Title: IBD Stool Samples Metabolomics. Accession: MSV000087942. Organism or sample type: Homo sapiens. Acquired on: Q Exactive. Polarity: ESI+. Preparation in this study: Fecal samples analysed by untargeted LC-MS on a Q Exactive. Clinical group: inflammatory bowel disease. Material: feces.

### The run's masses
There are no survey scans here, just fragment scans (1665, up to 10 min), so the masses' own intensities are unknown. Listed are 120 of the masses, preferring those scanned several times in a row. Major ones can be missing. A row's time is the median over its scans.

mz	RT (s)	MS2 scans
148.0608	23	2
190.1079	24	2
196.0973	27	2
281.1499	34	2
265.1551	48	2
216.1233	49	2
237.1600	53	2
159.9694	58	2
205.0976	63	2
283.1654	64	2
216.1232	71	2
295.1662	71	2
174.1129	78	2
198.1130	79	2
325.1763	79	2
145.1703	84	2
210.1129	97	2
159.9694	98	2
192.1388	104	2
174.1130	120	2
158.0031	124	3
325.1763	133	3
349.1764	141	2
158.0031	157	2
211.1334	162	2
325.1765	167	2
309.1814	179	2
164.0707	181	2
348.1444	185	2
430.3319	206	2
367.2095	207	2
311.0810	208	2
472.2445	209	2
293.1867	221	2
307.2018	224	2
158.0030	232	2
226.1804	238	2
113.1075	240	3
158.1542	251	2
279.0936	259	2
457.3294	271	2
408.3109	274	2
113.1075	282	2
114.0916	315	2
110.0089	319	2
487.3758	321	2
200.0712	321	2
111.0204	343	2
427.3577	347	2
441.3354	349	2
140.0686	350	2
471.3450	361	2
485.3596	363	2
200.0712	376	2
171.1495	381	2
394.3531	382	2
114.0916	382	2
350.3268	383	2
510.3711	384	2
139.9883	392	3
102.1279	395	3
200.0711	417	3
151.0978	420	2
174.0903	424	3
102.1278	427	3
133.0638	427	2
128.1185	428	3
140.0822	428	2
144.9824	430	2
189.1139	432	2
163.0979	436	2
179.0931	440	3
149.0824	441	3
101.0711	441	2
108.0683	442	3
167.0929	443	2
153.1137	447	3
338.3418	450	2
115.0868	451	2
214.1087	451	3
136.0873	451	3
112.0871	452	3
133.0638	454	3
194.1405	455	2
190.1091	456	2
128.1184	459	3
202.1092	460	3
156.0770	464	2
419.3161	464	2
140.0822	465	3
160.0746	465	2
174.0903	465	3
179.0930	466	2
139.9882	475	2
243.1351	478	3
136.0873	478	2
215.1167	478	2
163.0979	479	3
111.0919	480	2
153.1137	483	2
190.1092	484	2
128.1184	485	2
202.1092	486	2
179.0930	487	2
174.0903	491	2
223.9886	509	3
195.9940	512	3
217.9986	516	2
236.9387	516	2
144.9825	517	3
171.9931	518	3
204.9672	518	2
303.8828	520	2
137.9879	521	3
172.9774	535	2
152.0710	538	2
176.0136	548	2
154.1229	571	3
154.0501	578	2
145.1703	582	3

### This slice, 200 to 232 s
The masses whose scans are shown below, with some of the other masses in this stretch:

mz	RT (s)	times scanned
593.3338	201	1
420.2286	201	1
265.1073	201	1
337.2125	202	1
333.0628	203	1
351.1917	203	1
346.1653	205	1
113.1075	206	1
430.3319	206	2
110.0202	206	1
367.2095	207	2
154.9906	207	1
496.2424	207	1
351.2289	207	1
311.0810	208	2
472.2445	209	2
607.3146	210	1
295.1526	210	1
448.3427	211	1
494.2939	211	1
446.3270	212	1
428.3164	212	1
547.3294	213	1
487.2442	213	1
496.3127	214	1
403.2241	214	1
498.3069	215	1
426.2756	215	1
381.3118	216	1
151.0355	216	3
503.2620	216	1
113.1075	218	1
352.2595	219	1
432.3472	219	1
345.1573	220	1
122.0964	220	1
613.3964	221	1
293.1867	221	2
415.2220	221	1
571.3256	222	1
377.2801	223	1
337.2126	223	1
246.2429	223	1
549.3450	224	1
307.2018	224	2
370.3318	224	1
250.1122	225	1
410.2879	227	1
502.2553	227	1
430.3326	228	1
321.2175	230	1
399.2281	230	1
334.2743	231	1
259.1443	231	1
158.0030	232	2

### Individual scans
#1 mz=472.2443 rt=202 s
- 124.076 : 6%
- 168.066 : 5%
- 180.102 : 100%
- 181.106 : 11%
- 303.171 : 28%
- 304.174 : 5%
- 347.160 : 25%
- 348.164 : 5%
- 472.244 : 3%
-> Fragments with one fitting formula: 168.066 C8H10NO3+, 124.076 C7H10NO+. Candidate ion formulas, none certain: C25H34N3O6+, score 0.35.

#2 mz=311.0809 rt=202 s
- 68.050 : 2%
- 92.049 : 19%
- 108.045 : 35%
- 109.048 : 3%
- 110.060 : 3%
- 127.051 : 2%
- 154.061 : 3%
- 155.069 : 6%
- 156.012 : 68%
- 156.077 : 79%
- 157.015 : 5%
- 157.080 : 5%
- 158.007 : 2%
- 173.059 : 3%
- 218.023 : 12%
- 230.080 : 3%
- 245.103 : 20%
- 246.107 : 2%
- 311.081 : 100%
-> C12H14N4O4S, seen as [M+H]+. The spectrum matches Sulfadimethoxine, COc1cc(NS(=O)(=O)c2ccc(N)cc2)nc(OC)n1 (MSI level 2). The spectrum does not separate it from Sulfadoxine (COc1ncnc(NS(=O)(=O)c2ccc(N)cc2)c1OC). Belongs to Benzene and substituted derivatives.
Peak formulas, by exact mass:
92.049 C6H6N+
108.045 C6H6NO+
110.060 C6H8NO+
127.051 C5H7N2O2+
154.061 C6H8N3O2+
156.012 C6H6NO2S+
156.077 C6H10N3O2+
218.023 C6H8N3O4S+ (C6H7N lost)
245.103 C12H13N4O2+ (H2O2S lost)
311.081 precursor

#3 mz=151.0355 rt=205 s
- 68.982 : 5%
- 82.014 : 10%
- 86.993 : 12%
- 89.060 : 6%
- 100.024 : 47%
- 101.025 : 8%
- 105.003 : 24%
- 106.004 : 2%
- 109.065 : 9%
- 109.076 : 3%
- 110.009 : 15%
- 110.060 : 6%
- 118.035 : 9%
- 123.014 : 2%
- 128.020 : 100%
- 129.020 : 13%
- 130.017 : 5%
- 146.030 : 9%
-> Probably not a sample metabolite as such: magnesium adduct ion, MgC5H7N2O2+.

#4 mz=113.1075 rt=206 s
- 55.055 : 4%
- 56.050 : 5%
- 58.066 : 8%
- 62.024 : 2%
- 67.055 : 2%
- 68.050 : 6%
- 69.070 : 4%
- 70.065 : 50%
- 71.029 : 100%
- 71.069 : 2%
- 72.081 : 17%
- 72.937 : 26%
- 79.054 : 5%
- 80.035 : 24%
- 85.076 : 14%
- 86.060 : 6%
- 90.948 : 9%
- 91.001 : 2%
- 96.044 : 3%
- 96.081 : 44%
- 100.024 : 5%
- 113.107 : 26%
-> C6H13N2+; most likely C6H12N2 as [M+H]+. No structure assigned.

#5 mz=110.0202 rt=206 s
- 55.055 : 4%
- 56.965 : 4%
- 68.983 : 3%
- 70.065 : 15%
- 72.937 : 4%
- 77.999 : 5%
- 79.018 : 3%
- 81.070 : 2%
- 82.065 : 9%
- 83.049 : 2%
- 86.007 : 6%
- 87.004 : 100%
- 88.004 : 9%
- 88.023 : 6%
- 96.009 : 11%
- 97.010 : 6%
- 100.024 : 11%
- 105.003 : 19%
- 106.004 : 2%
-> Reads as inorganic or metal-containing ion.

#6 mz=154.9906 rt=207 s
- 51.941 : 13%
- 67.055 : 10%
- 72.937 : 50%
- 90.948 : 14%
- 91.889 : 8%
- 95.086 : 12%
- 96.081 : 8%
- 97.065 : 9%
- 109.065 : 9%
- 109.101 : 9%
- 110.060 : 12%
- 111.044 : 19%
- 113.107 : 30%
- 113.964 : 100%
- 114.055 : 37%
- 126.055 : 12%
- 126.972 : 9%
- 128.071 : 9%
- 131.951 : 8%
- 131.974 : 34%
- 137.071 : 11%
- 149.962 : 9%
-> Probably not a sample metabolite as such: iron adduct ion, FeC4H7N2O+.

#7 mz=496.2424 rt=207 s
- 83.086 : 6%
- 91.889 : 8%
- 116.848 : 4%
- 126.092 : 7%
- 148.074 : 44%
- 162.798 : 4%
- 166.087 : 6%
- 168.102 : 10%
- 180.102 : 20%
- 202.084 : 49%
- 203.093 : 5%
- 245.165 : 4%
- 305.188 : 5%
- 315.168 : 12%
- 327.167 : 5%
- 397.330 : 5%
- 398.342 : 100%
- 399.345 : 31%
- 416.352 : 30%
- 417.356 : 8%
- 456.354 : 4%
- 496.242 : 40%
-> Fragments with one fitting formula: 126.092 C7H12NO+, 83.086 C6H11+.

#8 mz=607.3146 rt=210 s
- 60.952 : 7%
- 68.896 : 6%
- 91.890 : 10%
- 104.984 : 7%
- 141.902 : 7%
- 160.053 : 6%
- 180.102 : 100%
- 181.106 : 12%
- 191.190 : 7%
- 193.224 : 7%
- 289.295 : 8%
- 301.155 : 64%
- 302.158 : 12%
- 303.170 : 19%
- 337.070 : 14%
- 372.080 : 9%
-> Ion formula probably C33H43N4O7+.
Peak formulas, by exact mass:
180.102 C10H14NO2+
301.155 C17H21N2O3+
303.170 C17H23N2O3+
337.070 C17H11N3O5+•

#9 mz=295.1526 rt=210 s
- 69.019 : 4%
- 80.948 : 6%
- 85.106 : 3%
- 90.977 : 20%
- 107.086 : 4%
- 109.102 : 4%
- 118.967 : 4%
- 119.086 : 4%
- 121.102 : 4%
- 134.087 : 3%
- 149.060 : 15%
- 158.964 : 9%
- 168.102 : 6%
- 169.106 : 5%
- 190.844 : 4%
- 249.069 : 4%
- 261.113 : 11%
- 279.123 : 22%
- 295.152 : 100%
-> Ion formula probably C14H24NaO5+. Another ion of the same compound would help confirm this.

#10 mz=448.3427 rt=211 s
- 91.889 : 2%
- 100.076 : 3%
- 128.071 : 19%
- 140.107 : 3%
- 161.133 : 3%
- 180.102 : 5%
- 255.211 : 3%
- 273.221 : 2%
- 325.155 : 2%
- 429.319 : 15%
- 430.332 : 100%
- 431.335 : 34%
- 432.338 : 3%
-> Ion formula C27H46NO4+; adduct and structure open. Class: Steroids and steroid derivatives.
Peak formulas, by exact mass:
128.071 C6H10NO2+
180.102 C10H14NO2+
430.332 C27H44NO3+ (H2O lost)

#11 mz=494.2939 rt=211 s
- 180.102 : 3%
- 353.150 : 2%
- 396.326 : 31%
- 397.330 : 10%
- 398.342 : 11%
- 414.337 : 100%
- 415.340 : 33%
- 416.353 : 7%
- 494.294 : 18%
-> C27H44NO5S+; most likely C27H43NO5S as [M+H]+. No structure assigned.
Peak formulas, by exact mass:
396.326 C27H42NO+ (H2O4S lost)
398.342 C27H44NO+ (O4S lost)
414.337 C27H44NO2+ (SO3 lost)
494.294 precursor

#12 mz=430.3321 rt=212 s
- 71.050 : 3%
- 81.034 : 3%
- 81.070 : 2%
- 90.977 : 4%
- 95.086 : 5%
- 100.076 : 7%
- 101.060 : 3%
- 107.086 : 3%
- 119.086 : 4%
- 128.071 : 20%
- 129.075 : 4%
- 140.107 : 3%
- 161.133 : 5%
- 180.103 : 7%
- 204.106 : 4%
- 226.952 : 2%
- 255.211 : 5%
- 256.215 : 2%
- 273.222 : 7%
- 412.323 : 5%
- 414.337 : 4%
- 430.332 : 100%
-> Ion formula C27H44NO3+; adduct and structure open.
Peak formulas, by exact mass:
71.050 C4H7O+
81.034 C5H5O+
81.070 C6H9+
95.086 C7H11+
100.076 C5H10NO+
101.060 C5H9O2+
107.086 C8H11+
119.086 C9H11+
128.071 C6H10NO2+
140.107 C8H14NO+
161.133 C12H17+
180.103 C10H14NO2+
255.211 C19H27+
273.222 C19H29O+
412.323 C27H42NO2+ (H2O lost)
430.332 precursor

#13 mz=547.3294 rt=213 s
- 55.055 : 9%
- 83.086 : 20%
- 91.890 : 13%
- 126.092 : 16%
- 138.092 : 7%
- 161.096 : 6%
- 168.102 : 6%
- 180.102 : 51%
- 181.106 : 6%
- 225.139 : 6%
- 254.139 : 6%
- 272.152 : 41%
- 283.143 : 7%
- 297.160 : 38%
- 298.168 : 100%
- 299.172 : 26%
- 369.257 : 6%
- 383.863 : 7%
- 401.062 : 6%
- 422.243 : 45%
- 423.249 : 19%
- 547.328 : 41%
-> Ion formula probably C32H43N4O4+. This scan alone may not settle the call.
Peak formulas, by exact mass:
55.055 C4H7+
83.086 C6H11+
126.092 C7H12NO+
138.092 C8H12NO+
161.096 C11H13O+
168.102 C9H14NO2+
180.102 C10H14NO2+
225.139 C15H17N2+
254.139 C13H20NO4+
272.152 C16H20N2O2+•
297.160 C18H21N2O2+
298.168 C18H22N2O2+•
422.243 C25H32N3O3+
547.328 precursor

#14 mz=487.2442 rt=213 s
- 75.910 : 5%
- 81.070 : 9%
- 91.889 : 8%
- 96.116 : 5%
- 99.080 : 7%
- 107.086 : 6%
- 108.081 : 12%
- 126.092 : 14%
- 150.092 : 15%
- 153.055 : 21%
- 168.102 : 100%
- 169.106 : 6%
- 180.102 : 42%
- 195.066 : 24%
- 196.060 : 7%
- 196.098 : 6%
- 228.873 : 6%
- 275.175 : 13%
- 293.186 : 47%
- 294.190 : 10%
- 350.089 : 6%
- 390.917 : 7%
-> Fragments with one fitting formula: 153.055 C8H9O3+, 150.092 C9H12NO+, 126.092 C7H12NO+, 108.081 C7H10N+, 107.086 C8H11+, 99.080 C6H11O+, 81.070 C6H9+. Candidate ion formulas, none certain: C26H35N2O7+, score 0.40.

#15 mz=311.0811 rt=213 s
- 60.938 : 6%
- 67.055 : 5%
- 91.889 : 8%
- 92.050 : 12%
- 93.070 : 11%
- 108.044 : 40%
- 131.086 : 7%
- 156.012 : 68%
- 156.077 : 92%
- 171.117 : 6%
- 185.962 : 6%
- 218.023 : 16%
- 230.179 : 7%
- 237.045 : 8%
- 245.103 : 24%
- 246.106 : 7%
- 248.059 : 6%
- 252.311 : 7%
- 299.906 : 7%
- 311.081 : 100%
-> Formula C12H14N4O4S, ion [M+H]+. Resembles Sulfadimethoxine (COc1cc(NS(=O)(=O)c2ccc(N)cc2)nc(OC)n1) but not peak for peak; possibly an isomer. The isomer Sulfadoxine (COc1ncnc(NS(=O)(=O)c2ccc(N)cc2)c1OC) fits about as well. Compound class: Benzene and substituted derivatives.
Peak formulas, by exact mass:
108.044 C6H6NO+
156.012 C6H6NO2S+
156.077 C6H10N3O2+
218.023 C6H8N3O4S+ (C6H7N lost)
245.103 C12H13N4O2+ (H2O2S lost)
311.081 precursor

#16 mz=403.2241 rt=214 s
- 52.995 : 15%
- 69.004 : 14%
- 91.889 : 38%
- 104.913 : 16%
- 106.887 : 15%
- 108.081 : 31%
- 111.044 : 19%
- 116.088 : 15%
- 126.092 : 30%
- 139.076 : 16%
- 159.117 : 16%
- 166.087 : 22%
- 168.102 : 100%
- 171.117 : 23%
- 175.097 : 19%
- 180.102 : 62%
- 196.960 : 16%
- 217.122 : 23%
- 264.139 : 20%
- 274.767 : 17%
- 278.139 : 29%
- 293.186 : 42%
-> Fragments with one fitting formula: 171.117 C13H15+, 159.117 C12H15+, 139.076 C8H11O2+, 126.092 C7H12NO+, 111.044 C6H7O2+, 108.081 C7H10N+. Candidate ion formulas, none certain: C22H31N2O5+, score 0.11.

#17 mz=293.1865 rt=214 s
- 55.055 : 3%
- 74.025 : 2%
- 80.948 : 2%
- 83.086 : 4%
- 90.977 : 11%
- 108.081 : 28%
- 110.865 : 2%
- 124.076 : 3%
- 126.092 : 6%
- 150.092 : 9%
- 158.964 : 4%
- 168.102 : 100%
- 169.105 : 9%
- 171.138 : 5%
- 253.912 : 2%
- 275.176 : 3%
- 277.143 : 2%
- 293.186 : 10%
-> Ion formula C16H25N2O3+; adduct and structure open.
Peak formulas, by exact mass:
83.086 C6H11+
108.081 C7H10N+
126.092 C7H12NO+
150.092 C9H12NO+
168.102 C9H14NO2+
171.138 C10H19O2+
293.186 precursor

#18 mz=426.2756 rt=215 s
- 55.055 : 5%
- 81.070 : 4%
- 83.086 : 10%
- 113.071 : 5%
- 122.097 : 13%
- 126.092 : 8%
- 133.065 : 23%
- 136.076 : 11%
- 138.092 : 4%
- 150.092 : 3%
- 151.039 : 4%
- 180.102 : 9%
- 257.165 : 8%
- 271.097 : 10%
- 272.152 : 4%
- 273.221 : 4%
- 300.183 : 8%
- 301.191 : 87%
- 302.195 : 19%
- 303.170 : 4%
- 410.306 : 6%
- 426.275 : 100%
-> Ion formula probably C25H36N3O3+.
Peak formulas, by exact mass:
55.055 C4H7+
81.070 C6H9+
83.086 C6H11+
113.071 C5H9N2O+
122.097 C8H12N+
126.092 C7H12NO+
133.065 C9H9O+
136.076 C8H10NO+
138.092 C8H12NO+
151.039 C8H7O3+
180.102 C10H14NO2+
257.165 C16H21N2O+
273.221 C19H29O+
301.191 C18H25N2O2+
303.170 C17H23N2O3+
426.275 precursor

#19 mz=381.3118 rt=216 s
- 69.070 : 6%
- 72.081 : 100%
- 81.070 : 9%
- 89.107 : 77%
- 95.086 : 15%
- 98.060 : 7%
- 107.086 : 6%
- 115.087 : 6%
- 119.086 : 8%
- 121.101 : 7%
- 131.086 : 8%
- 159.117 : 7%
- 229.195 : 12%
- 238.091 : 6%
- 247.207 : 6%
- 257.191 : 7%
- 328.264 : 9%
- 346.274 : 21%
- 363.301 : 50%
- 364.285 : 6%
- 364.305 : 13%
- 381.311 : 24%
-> C22H41N2O3+; most likely C22H40N2O3 as [M+H]+. No structure assigned.
Candidates for C22H40N2O3 [M+H]+, with the chance of each:
CCCCCC(O)C=CC1CCC(=O)C1CCCCC(=O)NCCCCN (in silico) 0.11
none of these 0.89
Peak formulas, by exact mass:
69.070 C5H9+
72.081 C4H10N+
81.070 C6H9+
89.107 C4H13N2+
95.086 C7H11+
98.060 C5H8NO+
107.086 C8H11+
115.087 C5H11N2O+
119.086 C9H11+
121.101 C9H13+
131.086 C10H11+
159.117 C12H15+
247.207 C17H27O+
328.264 C22H34NO+ (2 H2O + NH3 lost)
346.274 C22H36NO2+ (H2O + NH3 lost)
363.301 C22H39N2O2+ (H2O lost)
364.285 C22H38NO3+ (NH3 lost)
381.311 precursor

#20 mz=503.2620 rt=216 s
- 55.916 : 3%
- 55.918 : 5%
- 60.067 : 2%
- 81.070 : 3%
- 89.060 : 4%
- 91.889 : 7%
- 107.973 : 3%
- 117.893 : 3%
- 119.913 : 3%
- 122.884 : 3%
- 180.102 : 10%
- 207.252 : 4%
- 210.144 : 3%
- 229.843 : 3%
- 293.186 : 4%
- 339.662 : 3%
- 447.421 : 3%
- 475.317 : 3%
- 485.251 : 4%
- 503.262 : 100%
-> Ion formula C26H40NaO8+; adduct and structure open. Another ion of the same compound would help confirm this.

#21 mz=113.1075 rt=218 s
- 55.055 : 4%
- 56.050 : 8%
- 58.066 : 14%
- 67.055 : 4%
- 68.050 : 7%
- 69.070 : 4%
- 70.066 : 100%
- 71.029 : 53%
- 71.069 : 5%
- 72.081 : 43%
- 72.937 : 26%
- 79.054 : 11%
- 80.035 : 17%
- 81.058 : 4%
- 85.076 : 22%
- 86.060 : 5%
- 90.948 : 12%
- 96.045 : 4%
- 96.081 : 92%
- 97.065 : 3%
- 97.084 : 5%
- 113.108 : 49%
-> Ion formula C6H13N2+; adduct and structure open.
Peak formulas, by exact mass:
56.050 C3H6N+ (C3H7N lost)
58.066 C3H8N+ (C3H5N lost)
68.050 C4H6N+ (C2H7N lost)
69.070 C5H9+ (CH4N2 lost)
70.066 C4H8N+ (C2H5N lost)
72.081 C4H10N+ (C2H3N lost)
85.076 C4H9N2+ (C2H4 lost)
96.081 C6H10N+ (NH3 lost)
113.108 precursor

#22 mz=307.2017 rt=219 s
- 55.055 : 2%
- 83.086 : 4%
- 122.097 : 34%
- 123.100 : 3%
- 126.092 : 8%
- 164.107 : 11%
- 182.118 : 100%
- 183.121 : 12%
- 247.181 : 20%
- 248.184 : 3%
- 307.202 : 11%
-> Ion formula probably C17H27N2O3+.
Peak formulas, by exact mass:
83.086 C6H11+
122.097 C8H12N+
126.092 C7H12NO+
164.107 C10H14NO+
182.118 C10H16NO2+
247.181 C15H23N2O+ (C2H4O2 lost)
307.202 precursor

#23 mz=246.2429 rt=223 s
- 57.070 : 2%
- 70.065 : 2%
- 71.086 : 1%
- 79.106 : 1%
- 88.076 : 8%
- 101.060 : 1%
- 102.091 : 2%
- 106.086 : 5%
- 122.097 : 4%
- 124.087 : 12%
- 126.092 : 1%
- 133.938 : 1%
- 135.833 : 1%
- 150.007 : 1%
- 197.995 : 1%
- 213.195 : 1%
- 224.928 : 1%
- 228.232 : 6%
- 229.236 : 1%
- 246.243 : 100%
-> Ion formula C14H32NO2+; adduct and structure open. Class: Fatty Acyls.
Peak formulas, by exact mass:
57.070 C4H9+
71.086 C5H11+
101.060 C5H9O2+
228.232 C14H30NO+ (H2O lost)
246.243 precursor

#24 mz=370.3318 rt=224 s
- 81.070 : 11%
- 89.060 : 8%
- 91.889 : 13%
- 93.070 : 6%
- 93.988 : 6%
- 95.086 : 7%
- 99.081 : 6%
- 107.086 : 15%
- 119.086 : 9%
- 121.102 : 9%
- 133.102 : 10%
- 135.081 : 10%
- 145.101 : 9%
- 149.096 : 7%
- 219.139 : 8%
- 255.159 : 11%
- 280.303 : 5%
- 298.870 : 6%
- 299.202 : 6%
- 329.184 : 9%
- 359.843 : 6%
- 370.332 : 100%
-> Ion formula probably C22H44NO3+.
Peak formulas, by exact mass:
81.070 C6H9+
93.070 C7H9+
95.086 C7H11+
99.081 C6H11O+
107.086 C8H11+
119.086 C9H11+
121.102 C9H13+
133.102 C10H13+
135.081 C9H11O+
145.101 C11H13+
149.096 C10H13O+
370.332 precursor

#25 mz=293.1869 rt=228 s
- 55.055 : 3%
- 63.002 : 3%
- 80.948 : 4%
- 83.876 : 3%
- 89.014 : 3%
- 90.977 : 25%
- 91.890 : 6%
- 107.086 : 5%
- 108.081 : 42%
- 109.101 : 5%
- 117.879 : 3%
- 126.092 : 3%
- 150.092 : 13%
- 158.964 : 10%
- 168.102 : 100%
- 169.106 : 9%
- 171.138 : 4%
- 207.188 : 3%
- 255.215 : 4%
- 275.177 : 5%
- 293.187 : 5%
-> Ion formula C16H25N2O3+; adduct and structure open.
Peak formulas, by exact mass:
107.086 C8H11+
108.081 C7H10N+
109.101 C8H13+
150.092 C9H12NO+
168.102 C9H14NO2+
171.138 C10H19O2+
275.177 C16H23N2O2+ (H2O lost)
293.187 precursor

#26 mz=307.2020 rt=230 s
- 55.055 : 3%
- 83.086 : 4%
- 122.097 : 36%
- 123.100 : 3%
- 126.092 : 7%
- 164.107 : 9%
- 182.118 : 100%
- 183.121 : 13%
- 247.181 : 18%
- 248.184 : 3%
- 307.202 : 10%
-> Ion formula probably C17H27N2O3+.
Peak formulas, by exact mass:
83.086 C6H11+
122.097 C8H12N+
126.092 C7H12NO+
164.107 C10H14NO+
182.118 C10H16NO2+
247.181 C15H23N2O+ (C2H4O2 lost)
307.202 precursor

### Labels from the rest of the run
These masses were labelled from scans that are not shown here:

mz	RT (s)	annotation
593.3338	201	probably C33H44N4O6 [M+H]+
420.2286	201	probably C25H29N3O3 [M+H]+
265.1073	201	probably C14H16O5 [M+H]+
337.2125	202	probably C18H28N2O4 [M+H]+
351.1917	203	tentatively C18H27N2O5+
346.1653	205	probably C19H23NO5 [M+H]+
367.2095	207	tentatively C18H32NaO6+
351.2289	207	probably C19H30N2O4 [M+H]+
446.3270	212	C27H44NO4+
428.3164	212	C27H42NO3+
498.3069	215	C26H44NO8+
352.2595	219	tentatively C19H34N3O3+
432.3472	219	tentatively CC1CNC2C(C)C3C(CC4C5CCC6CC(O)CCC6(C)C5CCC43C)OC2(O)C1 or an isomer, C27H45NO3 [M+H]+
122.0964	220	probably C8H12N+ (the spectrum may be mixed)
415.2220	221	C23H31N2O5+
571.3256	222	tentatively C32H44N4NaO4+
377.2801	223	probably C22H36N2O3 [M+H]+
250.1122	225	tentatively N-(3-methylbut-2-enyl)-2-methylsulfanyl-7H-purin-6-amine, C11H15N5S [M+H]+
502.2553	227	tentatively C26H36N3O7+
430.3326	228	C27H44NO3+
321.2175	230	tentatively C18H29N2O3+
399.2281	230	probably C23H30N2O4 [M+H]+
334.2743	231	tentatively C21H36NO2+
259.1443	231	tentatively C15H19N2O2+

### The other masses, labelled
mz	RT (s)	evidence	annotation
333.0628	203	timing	probably [M+Na]+ of the molecule that gives 311.0810 (putatively Sulfadimethoxine or an isomer), often an added standard
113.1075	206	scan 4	probably C6H12N2 [M+H]+
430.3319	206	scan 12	C27H44NO3+
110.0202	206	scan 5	probably an inorganic or metal-containing ion
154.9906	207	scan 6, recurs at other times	probably an iron adduct ion (perhaps background, or a peak's tail)
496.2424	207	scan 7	unknown
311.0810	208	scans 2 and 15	putatively Sulfadimethoxine or an isomer, C12H14N4O4S [M+H]+, often an added standard
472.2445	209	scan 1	unknown
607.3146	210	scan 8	tentatively C33H43N4O7+
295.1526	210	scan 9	tentatively C14H24NaO5+
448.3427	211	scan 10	C27H46NO4+
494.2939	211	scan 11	probably C27H43NO5S [M+H]+
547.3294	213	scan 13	tentatively C32H43N4O4+
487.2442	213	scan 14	unknown
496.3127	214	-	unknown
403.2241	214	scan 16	unknown
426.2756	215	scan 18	tentatively C25H36N3O3+
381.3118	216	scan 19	probably C22H40N2O3 [M+H]+
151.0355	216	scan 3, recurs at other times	probably a magnesium adduct ion (perhaps background, or a peak's tail)
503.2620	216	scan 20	probably C26H40NaO8+
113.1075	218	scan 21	C6H13N2+
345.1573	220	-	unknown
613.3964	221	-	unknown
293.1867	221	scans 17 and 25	C16H25N2O3+
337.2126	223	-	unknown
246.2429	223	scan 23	C14H32NO2+
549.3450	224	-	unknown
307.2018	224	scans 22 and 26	tentatively C17H27N2O3+
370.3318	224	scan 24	tentatively C22H44NO3+
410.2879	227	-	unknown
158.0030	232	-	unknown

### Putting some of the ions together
- At 208 s, 2 masses probably come from one molecule, putatively Sulfadimethoxine or an isomer (C12H14N4O4S), often an added standard: 311.0810 [M+H]+ and 333.0628 [M+Na]+.